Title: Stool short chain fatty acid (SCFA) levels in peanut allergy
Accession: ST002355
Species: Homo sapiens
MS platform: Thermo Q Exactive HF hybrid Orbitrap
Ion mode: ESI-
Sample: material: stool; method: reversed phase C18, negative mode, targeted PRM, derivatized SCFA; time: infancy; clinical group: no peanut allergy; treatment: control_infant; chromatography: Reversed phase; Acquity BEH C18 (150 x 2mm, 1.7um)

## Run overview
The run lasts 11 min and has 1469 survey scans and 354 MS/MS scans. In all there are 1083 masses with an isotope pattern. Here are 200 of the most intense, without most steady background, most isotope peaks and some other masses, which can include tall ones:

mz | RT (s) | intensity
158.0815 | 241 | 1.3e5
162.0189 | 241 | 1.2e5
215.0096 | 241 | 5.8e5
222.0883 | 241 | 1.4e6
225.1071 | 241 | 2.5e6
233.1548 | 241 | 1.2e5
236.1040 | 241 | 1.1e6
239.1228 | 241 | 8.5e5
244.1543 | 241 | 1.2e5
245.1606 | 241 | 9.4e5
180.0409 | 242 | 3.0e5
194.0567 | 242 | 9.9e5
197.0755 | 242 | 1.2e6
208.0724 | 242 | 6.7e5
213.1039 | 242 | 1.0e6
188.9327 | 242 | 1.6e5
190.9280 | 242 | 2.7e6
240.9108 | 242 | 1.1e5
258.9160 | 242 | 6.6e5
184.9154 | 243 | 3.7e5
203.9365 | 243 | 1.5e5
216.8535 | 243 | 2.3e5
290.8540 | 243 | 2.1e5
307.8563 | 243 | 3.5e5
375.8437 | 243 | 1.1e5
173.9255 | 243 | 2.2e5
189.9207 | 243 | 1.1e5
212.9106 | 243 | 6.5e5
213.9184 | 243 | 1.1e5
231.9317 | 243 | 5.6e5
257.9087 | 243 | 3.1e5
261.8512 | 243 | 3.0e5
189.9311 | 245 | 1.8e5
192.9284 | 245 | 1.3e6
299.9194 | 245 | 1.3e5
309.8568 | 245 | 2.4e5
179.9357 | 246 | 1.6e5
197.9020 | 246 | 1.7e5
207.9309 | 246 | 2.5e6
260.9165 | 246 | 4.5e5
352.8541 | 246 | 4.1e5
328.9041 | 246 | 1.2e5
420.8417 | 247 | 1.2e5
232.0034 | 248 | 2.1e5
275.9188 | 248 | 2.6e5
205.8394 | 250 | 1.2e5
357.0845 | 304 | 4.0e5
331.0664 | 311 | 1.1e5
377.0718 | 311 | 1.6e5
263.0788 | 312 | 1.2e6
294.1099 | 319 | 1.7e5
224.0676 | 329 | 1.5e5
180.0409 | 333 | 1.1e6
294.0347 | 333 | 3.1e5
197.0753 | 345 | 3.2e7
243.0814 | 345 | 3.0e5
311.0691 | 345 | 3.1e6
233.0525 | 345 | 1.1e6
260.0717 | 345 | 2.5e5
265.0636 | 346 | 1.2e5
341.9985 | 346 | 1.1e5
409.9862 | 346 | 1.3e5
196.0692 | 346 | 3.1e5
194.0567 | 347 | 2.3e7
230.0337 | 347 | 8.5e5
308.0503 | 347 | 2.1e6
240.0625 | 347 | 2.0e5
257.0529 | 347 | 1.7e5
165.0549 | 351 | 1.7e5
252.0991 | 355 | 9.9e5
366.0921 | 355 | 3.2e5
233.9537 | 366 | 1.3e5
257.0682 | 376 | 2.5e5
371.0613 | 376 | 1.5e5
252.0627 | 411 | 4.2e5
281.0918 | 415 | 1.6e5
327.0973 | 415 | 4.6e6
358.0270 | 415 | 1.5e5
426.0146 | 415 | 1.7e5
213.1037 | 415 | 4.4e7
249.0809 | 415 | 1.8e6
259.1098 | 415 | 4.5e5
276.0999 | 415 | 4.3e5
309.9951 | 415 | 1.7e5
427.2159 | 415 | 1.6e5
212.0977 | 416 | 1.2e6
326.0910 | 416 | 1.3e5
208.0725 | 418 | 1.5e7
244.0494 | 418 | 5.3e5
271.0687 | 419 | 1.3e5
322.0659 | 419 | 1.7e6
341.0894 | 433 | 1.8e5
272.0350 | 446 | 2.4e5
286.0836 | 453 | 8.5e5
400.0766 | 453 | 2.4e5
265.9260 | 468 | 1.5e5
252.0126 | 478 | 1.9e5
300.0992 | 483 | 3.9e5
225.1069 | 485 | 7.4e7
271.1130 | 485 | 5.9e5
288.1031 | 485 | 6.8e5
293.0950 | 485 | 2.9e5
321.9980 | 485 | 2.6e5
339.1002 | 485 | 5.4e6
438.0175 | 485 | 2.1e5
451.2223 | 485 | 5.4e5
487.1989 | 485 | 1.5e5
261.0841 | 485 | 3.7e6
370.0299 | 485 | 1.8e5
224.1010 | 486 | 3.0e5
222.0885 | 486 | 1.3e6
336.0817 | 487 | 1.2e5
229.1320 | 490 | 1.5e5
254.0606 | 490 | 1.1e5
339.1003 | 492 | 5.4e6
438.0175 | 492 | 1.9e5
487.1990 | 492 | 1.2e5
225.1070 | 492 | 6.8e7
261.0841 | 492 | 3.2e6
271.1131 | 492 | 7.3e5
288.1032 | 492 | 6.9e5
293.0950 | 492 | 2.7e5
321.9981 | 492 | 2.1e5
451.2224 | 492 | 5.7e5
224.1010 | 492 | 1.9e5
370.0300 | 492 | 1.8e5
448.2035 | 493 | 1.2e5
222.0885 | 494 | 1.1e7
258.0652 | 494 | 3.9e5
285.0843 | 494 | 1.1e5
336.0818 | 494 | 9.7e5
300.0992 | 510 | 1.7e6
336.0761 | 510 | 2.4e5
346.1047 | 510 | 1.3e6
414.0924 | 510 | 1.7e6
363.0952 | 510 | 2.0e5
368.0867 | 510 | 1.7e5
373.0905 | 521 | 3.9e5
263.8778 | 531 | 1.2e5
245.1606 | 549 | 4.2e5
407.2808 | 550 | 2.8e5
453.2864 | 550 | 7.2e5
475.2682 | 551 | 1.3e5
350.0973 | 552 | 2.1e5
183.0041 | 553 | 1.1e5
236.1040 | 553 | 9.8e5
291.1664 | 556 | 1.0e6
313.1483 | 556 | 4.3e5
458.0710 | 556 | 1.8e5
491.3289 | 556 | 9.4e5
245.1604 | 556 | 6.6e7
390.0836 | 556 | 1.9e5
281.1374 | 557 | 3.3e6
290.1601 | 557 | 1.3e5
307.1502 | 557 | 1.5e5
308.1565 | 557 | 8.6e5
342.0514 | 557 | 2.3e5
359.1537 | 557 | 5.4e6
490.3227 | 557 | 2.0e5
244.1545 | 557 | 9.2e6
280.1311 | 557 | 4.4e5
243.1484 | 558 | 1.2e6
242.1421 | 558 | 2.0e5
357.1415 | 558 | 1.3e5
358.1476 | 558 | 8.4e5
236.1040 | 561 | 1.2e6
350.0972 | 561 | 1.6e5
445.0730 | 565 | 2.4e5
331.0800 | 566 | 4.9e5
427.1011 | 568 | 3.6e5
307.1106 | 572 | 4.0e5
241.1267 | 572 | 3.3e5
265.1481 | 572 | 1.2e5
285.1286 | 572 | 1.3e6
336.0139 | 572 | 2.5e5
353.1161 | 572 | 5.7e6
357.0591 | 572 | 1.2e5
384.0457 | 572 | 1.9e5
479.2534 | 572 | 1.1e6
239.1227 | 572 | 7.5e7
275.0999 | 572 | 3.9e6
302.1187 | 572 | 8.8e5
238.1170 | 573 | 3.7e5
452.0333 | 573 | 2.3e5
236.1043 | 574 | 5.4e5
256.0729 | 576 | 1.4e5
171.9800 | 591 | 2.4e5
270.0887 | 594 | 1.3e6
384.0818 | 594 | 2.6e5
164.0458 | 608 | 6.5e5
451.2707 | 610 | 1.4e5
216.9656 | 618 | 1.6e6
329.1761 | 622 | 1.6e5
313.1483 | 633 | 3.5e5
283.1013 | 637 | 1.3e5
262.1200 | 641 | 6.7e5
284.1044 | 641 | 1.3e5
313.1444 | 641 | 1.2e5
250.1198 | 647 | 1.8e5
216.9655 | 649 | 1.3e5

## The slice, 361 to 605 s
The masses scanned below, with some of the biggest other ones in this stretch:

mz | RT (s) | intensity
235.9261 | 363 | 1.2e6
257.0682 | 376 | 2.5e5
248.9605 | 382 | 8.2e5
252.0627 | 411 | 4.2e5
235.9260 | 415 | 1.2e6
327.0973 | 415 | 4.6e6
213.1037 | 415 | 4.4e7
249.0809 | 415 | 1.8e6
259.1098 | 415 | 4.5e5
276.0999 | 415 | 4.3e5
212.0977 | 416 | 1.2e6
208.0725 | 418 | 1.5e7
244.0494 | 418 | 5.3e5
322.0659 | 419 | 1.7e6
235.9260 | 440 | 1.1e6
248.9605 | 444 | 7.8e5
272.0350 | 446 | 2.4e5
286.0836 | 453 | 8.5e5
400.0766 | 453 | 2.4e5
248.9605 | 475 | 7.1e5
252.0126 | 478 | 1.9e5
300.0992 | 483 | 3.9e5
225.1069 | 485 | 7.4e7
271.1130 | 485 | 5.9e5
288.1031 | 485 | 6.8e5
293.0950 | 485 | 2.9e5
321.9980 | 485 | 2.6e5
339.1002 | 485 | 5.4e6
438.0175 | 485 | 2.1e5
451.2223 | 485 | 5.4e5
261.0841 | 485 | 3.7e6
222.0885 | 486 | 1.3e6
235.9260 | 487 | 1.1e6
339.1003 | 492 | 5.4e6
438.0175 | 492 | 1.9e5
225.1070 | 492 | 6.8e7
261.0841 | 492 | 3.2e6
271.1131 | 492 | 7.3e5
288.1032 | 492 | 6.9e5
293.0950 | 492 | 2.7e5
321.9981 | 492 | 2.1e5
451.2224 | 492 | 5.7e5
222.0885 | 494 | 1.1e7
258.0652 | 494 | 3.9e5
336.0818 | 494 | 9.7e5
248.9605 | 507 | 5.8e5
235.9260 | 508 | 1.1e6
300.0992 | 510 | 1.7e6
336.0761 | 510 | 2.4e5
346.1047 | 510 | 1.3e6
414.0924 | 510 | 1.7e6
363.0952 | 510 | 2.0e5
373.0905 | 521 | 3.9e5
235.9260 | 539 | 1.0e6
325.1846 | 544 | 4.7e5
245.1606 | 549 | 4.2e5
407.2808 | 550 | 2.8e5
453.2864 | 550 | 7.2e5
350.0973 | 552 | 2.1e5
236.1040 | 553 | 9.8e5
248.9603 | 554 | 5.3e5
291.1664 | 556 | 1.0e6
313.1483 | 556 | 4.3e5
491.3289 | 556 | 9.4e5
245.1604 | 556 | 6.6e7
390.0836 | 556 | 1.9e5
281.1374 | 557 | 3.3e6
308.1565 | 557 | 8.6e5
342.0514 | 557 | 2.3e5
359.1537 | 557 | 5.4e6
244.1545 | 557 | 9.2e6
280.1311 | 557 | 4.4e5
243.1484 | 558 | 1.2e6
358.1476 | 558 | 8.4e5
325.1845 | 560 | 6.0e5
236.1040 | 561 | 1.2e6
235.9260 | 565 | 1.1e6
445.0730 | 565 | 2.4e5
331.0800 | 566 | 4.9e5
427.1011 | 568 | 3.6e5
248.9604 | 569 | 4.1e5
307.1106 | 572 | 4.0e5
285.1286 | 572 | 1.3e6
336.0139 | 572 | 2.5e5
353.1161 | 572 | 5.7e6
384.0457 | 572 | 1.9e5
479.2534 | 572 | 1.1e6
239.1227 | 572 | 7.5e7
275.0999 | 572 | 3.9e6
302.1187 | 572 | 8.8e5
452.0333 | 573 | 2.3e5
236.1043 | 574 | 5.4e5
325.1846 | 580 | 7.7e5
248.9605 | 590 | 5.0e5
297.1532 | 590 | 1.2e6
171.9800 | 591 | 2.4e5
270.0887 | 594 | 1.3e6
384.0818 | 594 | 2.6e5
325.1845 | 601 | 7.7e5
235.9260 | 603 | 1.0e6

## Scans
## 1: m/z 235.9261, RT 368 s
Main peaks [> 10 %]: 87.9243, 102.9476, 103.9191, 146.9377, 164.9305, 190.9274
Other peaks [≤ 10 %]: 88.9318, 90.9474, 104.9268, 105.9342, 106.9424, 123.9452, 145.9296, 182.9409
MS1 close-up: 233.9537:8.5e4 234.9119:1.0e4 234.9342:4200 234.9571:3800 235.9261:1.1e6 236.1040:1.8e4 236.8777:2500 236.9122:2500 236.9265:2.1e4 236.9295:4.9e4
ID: Reads as inorganic or metal-containing ion. Estimated probability 0.80.

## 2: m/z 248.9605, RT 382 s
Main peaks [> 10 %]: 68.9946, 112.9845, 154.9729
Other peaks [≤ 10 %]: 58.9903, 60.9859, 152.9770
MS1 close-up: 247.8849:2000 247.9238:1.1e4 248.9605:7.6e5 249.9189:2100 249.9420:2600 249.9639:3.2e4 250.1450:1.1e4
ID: Reads as inorganic or metal-containing ion. Estimated probability 0.80.

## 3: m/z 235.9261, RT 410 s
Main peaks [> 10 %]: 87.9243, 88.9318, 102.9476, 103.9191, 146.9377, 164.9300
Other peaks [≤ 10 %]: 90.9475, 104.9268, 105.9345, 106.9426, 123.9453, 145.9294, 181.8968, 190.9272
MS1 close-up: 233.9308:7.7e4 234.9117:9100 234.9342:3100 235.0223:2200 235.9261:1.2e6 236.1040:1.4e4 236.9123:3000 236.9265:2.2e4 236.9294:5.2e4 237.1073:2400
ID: Reads as inorganic or metal-containing ion. Estimated probability 0.80.

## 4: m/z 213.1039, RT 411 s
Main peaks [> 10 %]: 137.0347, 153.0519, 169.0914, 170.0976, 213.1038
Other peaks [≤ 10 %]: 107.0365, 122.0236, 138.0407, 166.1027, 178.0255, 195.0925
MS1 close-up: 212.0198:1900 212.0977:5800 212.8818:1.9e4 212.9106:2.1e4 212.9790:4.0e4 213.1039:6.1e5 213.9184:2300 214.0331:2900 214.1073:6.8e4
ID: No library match. No formula scored well. Mass differences fit HNCO to 170.0976.

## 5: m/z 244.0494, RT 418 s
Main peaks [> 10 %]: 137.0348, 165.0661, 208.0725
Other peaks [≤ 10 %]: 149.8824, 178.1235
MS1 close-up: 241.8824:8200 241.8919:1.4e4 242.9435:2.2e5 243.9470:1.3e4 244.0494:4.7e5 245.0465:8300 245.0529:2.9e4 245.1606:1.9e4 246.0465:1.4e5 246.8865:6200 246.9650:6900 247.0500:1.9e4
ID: Tentative composition C9H11ClN3O3-. Estimated probability 0.67.
Structure candidates for C9H11N3O3 [M+Cl]-, most likely first:
N'-(4-nitrophenyl)propanehydrazide, CCC(=O)NNc1ccc([N+](=O)[O-])cc1 (0.39)
2-(ethylamino)-5-nitrobenzamide, CCNc1ccc([N+](=O)[O-])cc1C(N)=O (0.04)
something else (0.57)
Peak assignments:
m/z 165.0661 C8H9N2O2- (loss of CH2ClNO)
m/z 208.0725 C9H10N3O3- (loss of HCl)

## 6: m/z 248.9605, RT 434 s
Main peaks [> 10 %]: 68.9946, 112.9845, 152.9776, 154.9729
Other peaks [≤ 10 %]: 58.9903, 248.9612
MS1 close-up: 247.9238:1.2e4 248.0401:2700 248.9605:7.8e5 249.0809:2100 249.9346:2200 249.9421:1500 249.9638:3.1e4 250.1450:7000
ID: Reads as inorganic or metal-containing ion. Estimated probability 0.80.

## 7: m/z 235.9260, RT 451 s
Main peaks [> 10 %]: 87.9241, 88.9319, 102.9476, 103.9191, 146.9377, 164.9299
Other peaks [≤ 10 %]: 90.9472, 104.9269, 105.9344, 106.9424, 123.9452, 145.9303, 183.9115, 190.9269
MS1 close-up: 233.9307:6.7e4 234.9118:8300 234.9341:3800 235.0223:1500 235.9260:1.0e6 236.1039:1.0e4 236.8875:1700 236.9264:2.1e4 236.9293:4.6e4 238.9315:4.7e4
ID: Reads as inorganic or metal-containing ion. Estimated probability 0.80.

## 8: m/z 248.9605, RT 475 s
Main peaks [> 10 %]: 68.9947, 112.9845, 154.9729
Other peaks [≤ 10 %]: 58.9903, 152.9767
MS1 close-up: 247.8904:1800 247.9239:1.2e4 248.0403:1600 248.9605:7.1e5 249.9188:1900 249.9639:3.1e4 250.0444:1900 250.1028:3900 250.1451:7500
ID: Reads as inorganic or metal-containing ion. Estimated probability 0.80.

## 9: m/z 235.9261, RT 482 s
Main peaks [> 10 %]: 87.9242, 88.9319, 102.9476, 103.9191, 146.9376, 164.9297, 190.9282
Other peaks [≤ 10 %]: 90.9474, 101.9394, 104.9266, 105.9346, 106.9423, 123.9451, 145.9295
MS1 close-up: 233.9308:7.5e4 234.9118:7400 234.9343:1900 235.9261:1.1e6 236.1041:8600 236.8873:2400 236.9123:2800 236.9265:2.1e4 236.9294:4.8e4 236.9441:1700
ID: Reads as inorganic or metal-containing ion. Estimated probability 0.80.

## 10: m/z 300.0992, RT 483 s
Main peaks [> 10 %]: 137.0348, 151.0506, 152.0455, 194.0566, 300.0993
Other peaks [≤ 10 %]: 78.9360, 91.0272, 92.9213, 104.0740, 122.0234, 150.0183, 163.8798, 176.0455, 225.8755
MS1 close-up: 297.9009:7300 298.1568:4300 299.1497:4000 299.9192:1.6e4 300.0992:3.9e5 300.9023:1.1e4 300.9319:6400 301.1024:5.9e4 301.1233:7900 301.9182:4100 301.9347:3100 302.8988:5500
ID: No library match. Candidate ion formulas, none certain: C15H14N3O4-, score 0.48.

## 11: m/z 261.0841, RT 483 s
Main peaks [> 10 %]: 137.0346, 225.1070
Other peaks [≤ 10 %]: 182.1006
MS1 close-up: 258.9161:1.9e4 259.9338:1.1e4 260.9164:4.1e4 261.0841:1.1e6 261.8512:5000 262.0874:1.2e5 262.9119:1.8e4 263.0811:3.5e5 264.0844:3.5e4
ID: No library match. Candidate ion formulas, none certain: C16H15ClF-, score 0.08. Mass differences fit HCl to 225.1070.

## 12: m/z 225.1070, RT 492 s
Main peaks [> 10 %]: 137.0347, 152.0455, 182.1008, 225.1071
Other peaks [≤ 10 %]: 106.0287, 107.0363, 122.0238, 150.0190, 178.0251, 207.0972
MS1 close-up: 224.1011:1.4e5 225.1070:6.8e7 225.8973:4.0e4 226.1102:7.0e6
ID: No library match. No formula scored well. Mass differences fit HNCO to 182.1008.

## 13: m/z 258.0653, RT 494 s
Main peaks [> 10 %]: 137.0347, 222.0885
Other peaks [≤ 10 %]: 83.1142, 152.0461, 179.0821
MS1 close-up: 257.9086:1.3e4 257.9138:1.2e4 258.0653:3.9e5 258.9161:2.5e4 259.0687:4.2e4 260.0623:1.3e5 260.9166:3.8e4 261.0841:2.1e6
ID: C10H13ClN3O3-; most likely C10H13N3O3 as [M+Cl]-. No structure assigned. Another ion of the same compound would help confirm this. Estimated probability 0.89.
Peak assignments:
m/z 152.0461 C6H6N3O2-
m/z 179.0821 C9H11N2O2- (loss of CH2ClNO)
m/z 222.0885 C10H12N3O3- (loss of HCl)

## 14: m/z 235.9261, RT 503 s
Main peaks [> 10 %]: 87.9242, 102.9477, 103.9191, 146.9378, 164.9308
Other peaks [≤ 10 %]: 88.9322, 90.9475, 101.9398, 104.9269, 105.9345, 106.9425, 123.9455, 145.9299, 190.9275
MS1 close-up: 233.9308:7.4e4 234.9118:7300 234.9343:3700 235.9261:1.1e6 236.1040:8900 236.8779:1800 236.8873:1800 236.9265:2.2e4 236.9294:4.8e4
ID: Reads as inorganic or metal-containing ion. Estimated probability 0.80.

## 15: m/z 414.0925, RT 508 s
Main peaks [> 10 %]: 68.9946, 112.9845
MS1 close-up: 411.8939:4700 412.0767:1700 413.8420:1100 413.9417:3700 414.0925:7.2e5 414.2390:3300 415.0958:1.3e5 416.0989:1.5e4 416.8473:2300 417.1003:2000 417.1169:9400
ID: Tentative composition C17H15F3N3O6-. Another ion of the same compound would help confirm this. Estimated probability 0.69.
Peak assignments:
m/z 68.9946 CF3-
m/z 112.9845 C2F3O2-

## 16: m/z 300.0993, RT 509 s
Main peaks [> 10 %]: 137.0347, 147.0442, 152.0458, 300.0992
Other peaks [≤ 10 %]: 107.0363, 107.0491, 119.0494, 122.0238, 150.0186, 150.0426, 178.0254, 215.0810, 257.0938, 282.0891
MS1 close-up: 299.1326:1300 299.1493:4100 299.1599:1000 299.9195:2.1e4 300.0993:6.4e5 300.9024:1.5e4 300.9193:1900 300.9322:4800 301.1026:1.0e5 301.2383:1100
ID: Tentative composition C15H14N3O4-. Estimated probability 0.83.
Peak assignments:
m/z 107.0491 C7H7O-
m/z 119.0494 C8H7O-
m/z 122.0238 C6H4NO2-
m/z 147.0442 C9H7O2-
m/z 150.0186 C7H4NO3-
m/z 150.0426 C7H6N2O2-•
m/z 152.0458 C6H6N3O2-
m/z 178.0254 C7H4N3O3-
m/z 215.0810 C12H11N2O2- (loss of C3H3NO2)
m/z 300.0992 precursor

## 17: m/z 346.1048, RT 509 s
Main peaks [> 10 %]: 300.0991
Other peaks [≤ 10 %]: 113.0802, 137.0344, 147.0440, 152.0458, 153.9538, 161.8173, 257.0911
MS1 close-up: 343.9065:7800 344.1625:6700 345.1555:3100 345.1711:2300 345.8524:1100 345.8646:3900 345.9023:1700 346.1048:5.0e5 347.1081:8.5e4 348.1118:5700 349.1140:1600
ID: Comes out with scan 16, and the two masses fit one molecule, C15H15N3O4, as [M-H]- there and [M+HCOO]- here. So this ion is probably C16H16N3O6-.

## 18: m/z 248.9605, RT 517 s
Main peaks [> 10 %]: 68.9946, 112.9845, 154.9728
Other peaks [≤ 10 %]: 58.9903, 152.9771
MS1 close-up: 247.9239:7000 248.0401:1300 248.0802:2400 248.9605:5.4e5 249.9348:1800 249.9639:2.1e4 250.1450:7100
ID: Reads as inorganic or metal-containing ion. Estimated probability 0.80.

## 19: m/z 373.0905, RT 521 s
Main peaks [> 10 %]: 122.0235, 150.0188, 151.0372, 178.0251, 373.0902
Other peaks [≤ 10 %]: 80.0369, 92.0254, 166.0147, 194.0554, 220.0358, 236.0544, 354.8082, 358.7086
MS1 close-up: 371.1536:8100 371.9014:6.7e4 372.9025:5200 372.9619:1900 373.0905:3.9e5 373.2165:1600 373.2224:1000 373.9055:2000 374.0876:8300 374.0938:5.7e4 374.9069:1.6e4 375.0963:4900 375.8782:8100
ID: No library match. No formula scored well.

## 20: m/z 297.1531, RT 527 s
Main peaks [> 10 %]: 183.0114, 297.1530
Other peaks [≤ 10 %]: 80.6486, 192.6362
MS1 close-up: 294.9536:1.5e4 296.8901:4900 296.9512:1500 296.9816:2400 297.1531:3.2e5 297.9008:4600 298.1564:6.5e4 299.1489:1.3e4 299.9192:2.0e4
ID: C16H25O3S-; most likely C16H26O3S as [M-H]-. No structure assigned. Estimated probability 0.93. Likely class: Benzene and substituted derivatives. A better scan would help confirm this.
Structure candidates for C16H26O3S [M-H]-, most likely first:
4-decan-3-ylbenzenesulfonic acid, CCCCCCCC(CC)c1ccc(S(=O)(=O)O)cc1 (0.17)
4-decan-2-ylbenzenesulfonic acid, CCCCCCCCC(C)c1ccc(S(=O)(=O)O)cc1 (0.06)
4-decylbenzenesulfonic acid, CCCCCCCCCCc1ccc(S(=O)(=O)O)cc1 (0.04)
4-decan-5-ylbenzenesulfonic acid, CCCCCC(CCCC)c1ccc(S(=O)(=O)O)cc1 (0.04)
C10-LAS, CCCCCCC(CCC)c1ccc(S(=O)(=O)O)cc1 (0.03)
something else (0.66)
Peak assignments:
m/z 183.0114 C8H7O3S-
m/z 297.1530 precursor

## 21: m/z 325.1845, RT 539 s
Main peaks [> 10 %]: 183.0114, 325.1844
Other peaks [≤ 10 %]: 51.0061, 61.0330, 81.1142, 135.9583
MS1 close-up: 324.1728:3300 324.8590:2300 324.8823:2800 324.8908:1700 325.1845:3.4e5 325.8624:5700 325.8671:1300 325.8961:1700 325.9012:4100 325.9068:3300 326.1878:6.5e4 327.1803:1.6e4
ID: C18H29O3S-; most likely C18H30O3S as [M-H]-. No structure assigned. A better scan would help confirm this. Estimated probability 0.78.
Structure candidates for C18H30O3S [M-H]-, most likely first:
Dodecylbenzenesulfonic acid, CCCCCCCCCCCCc1ccc(S(=O)(=O)O)cc1 (0.29)
4-dodecan-3-ylbenzenesulfonic acid, CCCCCCCCCC(CC)c1ccc(S(=O)(=O)O)cc1 (0.09)
2-dodecylbenzenesulfonic acid, CCCCCCCCCCCCc1ccccc1S(=O)(=O)O (0.04)
something else (0.58)
Peak assignments:
m/z 183.0114 C8H7O3S-
m/z 325.1844 precursor

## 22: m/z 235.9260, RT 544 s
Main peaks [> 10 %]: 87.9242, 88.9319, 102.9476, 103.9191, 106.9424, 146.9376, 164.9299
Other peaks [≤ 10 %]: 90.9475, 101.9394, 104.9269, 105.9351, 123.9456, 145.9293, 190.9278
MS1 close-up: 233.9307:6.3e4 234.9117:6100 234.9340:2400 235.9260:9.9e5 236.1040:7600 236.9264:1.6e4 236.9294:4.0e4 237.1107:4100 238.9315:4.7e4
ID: Reads as inorganic or metal-containing ion. Estimated probability 0.80.

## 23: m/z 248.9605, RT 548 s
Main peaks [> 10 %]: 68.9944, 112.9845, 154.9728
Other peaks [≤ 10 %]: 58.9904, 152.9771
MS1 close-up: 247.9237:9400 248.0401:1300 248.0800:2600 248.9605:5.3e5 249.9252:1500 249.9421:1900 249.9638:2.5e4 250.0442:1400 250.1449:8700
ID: Reads as inorganic or metal-containing ion. Estimated probability 0.80.

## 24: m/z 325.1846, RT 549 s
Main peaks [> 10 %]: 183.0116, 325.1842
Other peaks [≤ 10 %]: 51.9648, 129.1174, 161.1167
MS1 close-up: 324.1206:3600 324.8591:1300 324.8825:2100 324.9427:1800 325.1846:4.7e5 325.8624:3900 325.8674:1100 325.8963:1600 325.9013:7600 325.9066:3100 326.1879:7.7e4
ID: C18H29O3S-; most likely C18H30O3S as [M-H]-. No structure assigned. A better scan would help confirm this. Estimated probability 0.78.
Structure candidates for C18H30O3S [M-H]-, most likely first:
Dodecylbenzenesulfonic acid, CCCCCCCCCCCCc1ccc(S(=O)(=O)O)cc1 (0.29)
4-dodecan-3-ylbenzenesulfonic acid, CCCCCCCCCC(CC)c1ccc(S(=O)(=O)O)cc1 (0.09)
2-dodecylbenzenesulfonic acid, CCCCCCCCCCCCc1ccccc1S(=O)(=O)O (0.04)
something else (0.58)
Peak assignments:
m/z 161.1167 C8H17O3-
m/z 183.0116 C8H7O3S-
m/z 325.1842 precursor

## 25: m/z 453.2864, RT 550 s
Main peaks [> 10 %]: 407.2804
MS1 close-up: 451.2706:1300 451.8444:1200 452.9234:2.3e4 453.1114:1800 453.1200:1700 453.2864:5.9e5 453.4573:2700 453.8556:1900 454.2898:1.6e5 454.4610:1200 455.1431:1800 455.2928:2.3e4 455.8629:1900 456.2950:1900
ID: Tentative composition C26H37N4O3-. Estimated probability 0.83.
Peak assignments:
m/z 407.2804 C25H35N4O- (loss of CH2O2)

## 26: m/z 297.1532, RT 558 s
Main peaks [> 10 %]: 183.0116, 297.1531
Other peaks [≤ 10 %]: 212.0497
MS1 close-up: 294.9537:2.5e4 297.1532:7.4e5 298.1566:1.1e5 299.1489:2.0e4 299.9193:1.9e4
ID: Reads as metal adduct ion. Estimated probability 0.58.

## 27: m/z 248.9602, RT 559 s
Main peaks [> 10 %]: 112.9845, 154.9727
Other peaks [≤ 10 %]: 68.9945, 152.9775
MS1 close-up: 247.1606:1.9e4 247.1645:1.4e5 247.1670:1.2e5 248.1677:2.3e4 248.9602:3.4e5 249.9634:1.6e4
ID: Reads as inorganic or metal-containing ion. A better scan would help confirm this. Estimated probability 0.78.

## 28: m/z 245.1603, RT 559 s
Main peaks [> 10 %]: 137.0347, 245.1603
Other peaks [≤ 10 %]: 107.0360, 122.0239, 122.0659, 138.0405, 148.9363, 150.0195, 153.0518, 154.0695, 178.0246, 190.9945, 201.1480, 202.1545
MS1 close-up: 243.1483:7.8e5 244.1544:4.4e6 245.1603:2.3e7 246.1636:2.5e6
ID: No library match. No formula scored well. Mass differences fit HNCO to 202.1545.

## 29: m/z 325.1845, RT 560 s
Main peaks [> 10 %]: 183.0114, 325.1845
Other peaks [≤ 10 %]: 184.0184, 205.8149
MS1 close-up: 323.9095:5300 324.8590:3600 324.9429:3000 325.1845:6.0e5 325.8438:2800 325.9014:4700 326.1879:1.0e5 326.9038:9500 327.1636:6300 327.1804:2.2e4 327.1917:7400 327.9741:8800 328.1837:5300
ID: C18H29O3S-; most likely C18H30O3S as [M-H]-. No structure assigned. A better scan would help confirm this. Estimated probability 0.81.
Peak assignments:
m/z 183.0114 C8H7O3S-
m/z 325.1845 precursor

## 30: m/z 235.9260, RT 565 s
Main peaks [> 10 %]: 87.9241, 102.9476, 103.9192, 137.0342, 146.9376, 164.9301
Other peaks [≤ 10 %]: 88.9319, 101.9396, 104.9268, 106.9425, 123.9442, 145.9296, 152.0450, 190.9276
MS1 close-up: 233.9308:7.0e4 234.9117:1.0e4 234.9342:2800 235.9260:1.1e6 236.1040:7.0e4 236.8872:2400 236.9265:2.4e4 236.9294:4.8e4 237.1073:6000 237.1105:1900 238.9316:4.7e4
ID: Reads as inorganic or metal-containing ion. Estimated probability 0.80.

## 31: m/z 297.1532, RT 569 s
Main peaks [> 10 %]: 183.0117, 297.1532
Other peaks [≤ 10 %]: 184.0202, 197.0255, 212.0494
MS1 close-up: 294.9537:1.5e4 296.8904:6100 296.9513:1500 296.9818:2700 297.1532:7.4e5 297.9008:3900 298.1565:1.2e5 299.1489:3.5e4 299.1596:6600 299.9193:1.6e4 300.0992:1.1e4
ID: Reads as metal adduct ion. Estimated probability 0.58.

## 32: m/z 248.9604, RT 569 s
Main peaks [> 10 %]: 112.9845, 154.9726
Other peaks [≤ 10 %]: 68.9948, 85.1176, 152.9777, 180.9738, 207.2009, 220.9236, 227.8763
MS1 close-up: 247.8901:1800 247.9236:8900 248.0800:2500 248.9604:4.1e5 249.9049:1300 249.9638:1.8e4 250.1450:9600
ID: Reads as inorganic or metal-containing ion. Estimated probability 0.80.

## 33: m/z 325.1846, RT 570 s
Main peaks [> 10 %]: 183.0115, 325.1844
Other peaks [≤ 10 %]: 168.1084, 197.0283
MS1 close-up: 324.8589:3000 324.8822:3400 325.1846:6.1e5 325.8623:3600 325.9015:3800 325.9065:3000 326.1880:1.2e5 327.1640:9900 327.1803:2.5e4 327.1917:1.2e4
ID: Likely Dodecylbenzenesulfonic acid, CCCCCCCCCCCCc1ccc(S(=O)(=O)O)cc1 or a close isomer (C18H30O3S, [M-H]-). A better scan would help confirm this. Estimated probability 0.78.
Structure candidates for C18H30O3S [M-H]-, most likely first:
Dodecylbenzenesulfonic acid, CCCCCCCCCCCCc1ccc(S(=O)(=O)O)cc1 (0.46)
4-dodecan-3-ylbenzenesulfonic acid, CCCCCCCCCC(CC)c1ccc(S(=O)(=O)O)cc1 (0.07)
something else (0.47)
Peak assignments:
m/z 183.0115 C8H7O3S-
m/z 325.1844 precursor

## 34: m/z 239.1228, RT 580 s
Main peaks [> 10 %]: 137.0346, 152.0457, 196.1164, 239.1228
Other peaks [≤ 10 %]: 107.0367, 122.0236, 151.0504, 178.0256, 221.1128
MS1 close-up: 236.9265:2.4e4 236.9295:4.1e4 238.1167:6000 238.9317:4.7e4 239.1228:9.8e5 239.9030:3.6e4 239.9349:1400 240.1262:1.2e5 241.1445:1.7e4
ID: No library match. No formula scored well. Mass differences fit HNCO to 196.1164.

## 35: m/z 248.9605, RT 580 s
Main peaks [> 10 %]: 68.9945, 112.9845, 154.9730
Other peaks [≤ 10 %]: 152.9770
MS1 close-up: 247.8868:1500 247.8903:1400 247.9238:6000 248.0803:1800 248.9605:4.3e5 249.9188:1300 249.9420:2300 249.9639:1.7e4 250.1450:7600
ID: Reads as inorganic or metal-containing ion. Estimated probability 0.80.

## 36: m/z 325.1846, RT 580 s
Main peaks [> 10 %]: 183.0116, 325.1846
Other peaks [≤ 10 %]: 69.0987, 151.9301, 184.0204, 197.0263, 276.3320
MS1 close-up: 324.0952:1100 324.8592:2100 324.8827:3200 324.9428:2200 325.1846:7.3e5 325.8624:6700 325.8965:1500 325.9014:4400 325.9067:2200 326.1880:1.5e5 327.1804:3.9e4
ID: Tentatively 4-dodecan-6-ylbenzenesulfonic acid, CCCCCCC(CCCCC)c1ccc(S(=O)(=O)O)cc1 or a related isomer (C18H30O3S, [M-H]-). Estimated probability 0.52. Likely class: Benzene and substituted derivatives.
Peak assignments:
m/z 183.0116 C8H7O3S-
m/z 197.0263 C9H9O3S-
m/z 325.1846 precursor

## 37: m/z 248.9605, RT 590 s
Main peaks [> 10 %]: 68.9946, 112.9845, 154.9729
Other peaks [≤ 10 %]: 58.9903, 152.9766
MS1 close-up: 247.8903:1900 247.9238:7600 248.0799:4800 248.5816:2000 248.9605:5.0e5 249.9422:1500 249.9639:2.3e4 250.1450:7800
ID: Reads as inorganic or metal-containing ion. Estimated probability 0.80.

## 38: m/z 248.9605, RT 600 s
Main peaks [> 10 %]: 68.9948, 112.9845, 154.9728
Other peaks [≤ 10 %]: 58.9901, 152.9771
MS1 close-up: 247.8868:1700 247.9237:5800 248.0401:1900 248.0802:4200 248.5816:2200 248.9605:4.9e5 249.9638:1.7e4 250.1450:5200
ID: Reads as inorganic or metal-containing ion. Estimated probability 0.80.

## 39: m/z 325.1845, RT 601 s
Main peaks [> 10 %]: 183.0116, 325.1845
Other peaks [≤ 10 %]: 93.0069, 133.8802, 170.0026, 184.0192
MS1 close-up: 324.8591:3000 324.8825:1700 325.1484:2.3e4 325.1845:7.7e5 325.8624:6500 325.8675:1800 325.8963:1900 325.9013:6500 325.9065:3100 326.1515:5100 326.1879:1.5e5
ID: C18H29O3S-; most likely C18H30O3S as [M-H]-. No structure assigned. Estimated probability 0.87. Likely class: Benzene and substituted derivatives.
Peak assignments:
m/z 183.0116 C8H7O3S-
m/z 325.1845 precursor

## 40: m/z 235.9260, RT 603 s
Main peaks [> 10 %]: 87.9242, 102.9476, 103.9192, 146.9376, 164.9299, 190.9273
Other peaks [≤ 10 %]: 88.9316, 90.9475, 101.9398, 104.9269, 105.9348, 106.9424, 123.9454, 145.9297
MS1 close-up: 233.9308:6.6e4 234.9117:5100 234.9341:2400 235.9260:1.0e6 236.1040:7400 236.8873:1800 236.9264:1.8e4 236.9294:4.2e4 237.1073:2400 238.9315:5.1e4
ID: Reads as inorganic or metal-containing ion. Estimated probability 0.80.

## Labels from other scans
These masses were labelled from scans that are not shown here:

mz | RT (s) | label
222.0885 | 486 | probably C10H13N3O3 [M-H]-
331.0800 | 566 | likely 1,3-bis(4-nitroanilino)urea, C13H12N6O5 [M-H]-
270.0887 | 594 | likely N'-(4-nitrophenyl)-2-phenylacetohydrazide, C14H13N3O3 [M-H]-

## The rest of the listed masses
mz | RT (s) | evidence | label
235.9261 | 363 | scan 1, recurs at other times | probably an inorganic or metal-containing ion (perhaps background, or a peak's tail)
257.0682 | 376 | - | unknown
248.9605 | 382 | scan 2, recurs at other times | probably an inorganic or metal-containing ion (perhaps background, or a peak's tail)
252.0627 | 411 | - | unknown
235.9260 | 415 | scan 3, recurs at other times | probably an inorganic or metal-containing ion (perhaps background, or a peak's tail)
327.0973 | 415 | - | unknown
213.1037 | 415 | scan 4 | unknown
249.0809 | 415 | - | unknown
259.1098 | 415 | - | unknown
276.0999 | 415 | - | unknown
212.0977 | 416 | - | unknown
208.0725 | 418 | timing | probably [M-H]- of the molecule that gives 244.0494 (tentatively C9H11N3O3)
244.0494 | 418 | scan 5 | tentatively C9H11ClN3O3-, which with 208.0725 and 322.0659 fits [M+Cl]- of C9H11N3O3
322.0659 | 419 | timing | probably [M+CF3COO]- of the molecule that gives 244.0494 (tentatively C9H11N3O3)
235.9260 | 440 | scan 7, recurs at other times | probably an inorganic or metal-containing ion (perhaps background, or a peak's tail)
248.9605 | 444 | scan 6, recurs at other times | probably an inorganic or metal-containing ion (perhaps background, or a peak's tail)
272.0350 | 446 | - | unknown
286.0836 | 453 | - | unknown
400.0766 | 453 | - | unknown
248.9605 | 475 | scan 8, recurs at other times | probably an inorganic or metal-containing ion (perhaps background, or a peak's tail)
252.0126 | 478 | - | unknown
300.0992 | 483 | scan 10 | unknown
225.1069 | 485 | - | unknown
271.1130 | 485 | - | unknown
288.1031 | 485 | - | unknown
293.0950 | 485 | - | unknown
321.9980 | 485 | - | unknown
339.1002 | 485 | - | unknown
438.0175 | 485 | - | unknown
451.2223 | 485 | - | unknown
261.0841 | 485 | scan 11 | unknown
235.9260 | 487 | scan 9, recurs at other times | probably an inorganic or metal-containing ion (perhaps background, or a peak's tail)
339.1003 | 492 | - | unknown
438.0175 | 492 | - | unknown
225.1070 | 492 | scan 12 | unknown
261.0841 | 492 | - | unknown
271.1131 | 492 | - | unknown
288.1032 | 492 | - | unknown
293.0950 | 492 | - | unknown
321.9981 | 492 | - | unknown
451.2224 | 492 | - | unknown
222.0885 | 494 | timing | probably [M-H]- of the molecule that gives 258.0652 (C10H13N3O3)
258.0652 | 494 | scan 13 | probably C10H13N3O3 [M+Cl]-
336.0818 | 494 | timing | probably [M+CF3COO]- of the molecule that gives 258.0652 (C10H13N3O3)
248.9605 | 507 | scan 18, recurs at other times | probably an inorganic or metal-containing ion (perhaps background, or a peak's tail)
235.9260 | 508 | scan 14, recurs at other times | probably an inorganic or metal-containing ion (perhaps background, or a peak's tail)
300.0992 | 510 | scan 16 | tentatively C15H14N3O4-, which with 346.1047, 336.0761, 363.0952 and 414.0924 fits [M-H]- of C15H15N3O4
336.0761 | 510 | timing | probably [M+Cl]- of the molecule that gives 300.0992 (tentatively C15H15N3O4)
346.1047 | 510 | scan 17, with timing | probably [M+HCOO]- of the molecule that gives 300.0992 (tentatively C15H15N3O4)
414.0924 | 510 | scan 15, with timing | probably [M+CF3COO]- of the molecule that gives 300.0992 (tentatively C15H15N3O4)
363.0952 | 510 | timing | probably [M+NO3]- of the molecule that gives 300.0992 (tentatively C15H15N3O4)
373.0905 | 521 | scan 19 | unknown
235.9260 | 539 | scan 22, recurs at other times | probably an inorganic or metal-containing ion (perhaps background, or a peak's tail)
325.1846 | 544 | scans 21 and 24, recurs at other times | probably C18H30O3S [M-H]- (perhaps background, or a peak's tail)
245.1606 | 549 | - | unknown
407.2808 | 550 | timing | probably an in-source fragment of the molecule that gives 453.2864 (tentatively C26H37N4O3-)
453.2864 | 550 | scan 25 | tentatively C26H37N4O3-
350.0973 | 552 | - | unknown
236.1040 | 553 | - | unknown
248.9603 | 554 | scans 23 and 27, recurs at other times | probably an inorganic or metal-containing ion (perhaps background, or a peak's tail)
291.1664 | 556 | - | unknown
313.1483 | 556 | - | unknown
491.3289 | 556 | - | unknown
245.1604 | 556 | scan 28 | unknown
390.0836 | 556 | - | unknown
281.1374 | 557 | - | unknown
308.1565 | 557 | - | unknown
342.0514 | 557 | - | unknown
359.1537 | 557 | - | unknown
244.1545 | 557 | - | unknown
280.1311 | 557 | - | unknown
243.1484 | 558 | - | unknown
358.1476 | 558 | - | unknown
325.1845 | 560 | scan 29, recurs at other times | probably C18H30O3S [M-H]- (perhaps background, or a peak's tail)
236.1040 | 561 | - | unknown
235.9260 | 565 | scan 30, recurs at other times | probably an inorganic or metal-containing ion (perhaps background, or a peak's tail)
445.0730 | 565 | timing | probably [M+CF3COO]- of the molecule that gives 331.0800 (likely 1,3-bis(4-nitroanilino)urea)
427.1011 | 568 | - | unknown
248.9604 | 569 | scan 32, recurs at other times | probably an inorganic or metal-containing ion (perhaps background, or a peak's tail)
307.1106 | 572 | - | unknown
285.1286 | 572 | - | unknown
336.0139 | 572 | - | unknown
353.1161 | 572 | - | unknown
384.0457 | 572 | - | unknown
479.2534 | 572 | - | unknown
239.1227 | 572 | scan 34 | unknown
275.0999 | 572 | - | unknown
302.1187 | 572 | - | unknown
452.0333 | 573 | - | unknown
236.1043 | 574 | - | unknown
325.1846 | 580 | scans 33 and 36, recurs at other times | likely Dodecylbenzenesulfonic acid or an isomer, C18H30O3S [M-H]-, usually a lab contaminant (perhaps background, or a peak's tail)
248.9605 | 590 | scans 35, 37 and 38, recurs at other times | probably an inorganic or metal-containing ion (perhaps background, or a peak's tail)
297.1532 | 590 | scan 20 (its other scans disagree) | probably C16H26O3S [M-H]-
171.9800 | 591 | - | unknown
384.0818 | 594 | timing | probably [M+CF3COO]- of the molecule that gives 270.0887 (likely N'-(4-nitrophenyl)-2-phenylacetohydrazide)
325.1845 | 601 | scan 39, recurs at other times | probably C18H30O3S [M-H]- (perhaps background, or a peak's tail)
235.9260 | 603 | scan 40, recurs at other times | probably an inorganic or metal-containing ion (perhaps background, or a peak's tail)

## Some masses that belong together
- At 418 s, 3 masses probably come from one molecule, C9H11N3O3: 244.0494 [M+Cl]-, 208.0725 [M-H]- and 322.0659 [M+CF3COO]-.
- At 494 s, 3 masses probably come from one molecule, C10H13N3O3: 258.0652 [M+Cl]-, 222.0885 [M-H]- and 336.0818 [M+CF3COO]-.
- At 510 s, 5 masses probably come from one molecule, C15H15N3O4: 300.0992 [M-H]-, 346.1047 [M+HCOO]-, 336.0761 [M+Cl]-, 363.0952 [M+NO3]- and 414.0924 [M+CF3COO]-.
- At 566 s, 2 masses probably come from one molecule, likely 1,3-bis(4-nitroanilino)urea (C13H12N6O5): 331.0800 [M-H]- and 445.0730 [M+CF3COO]-.
- At 594 s, 2 masses probably come from one molecule, likely N'-(4-nitrophenyl)-2-phenylacetohydrazide (C14H13N3O3): 270.0887 [M-H]- and 384.0818 [M+CF3COO]-.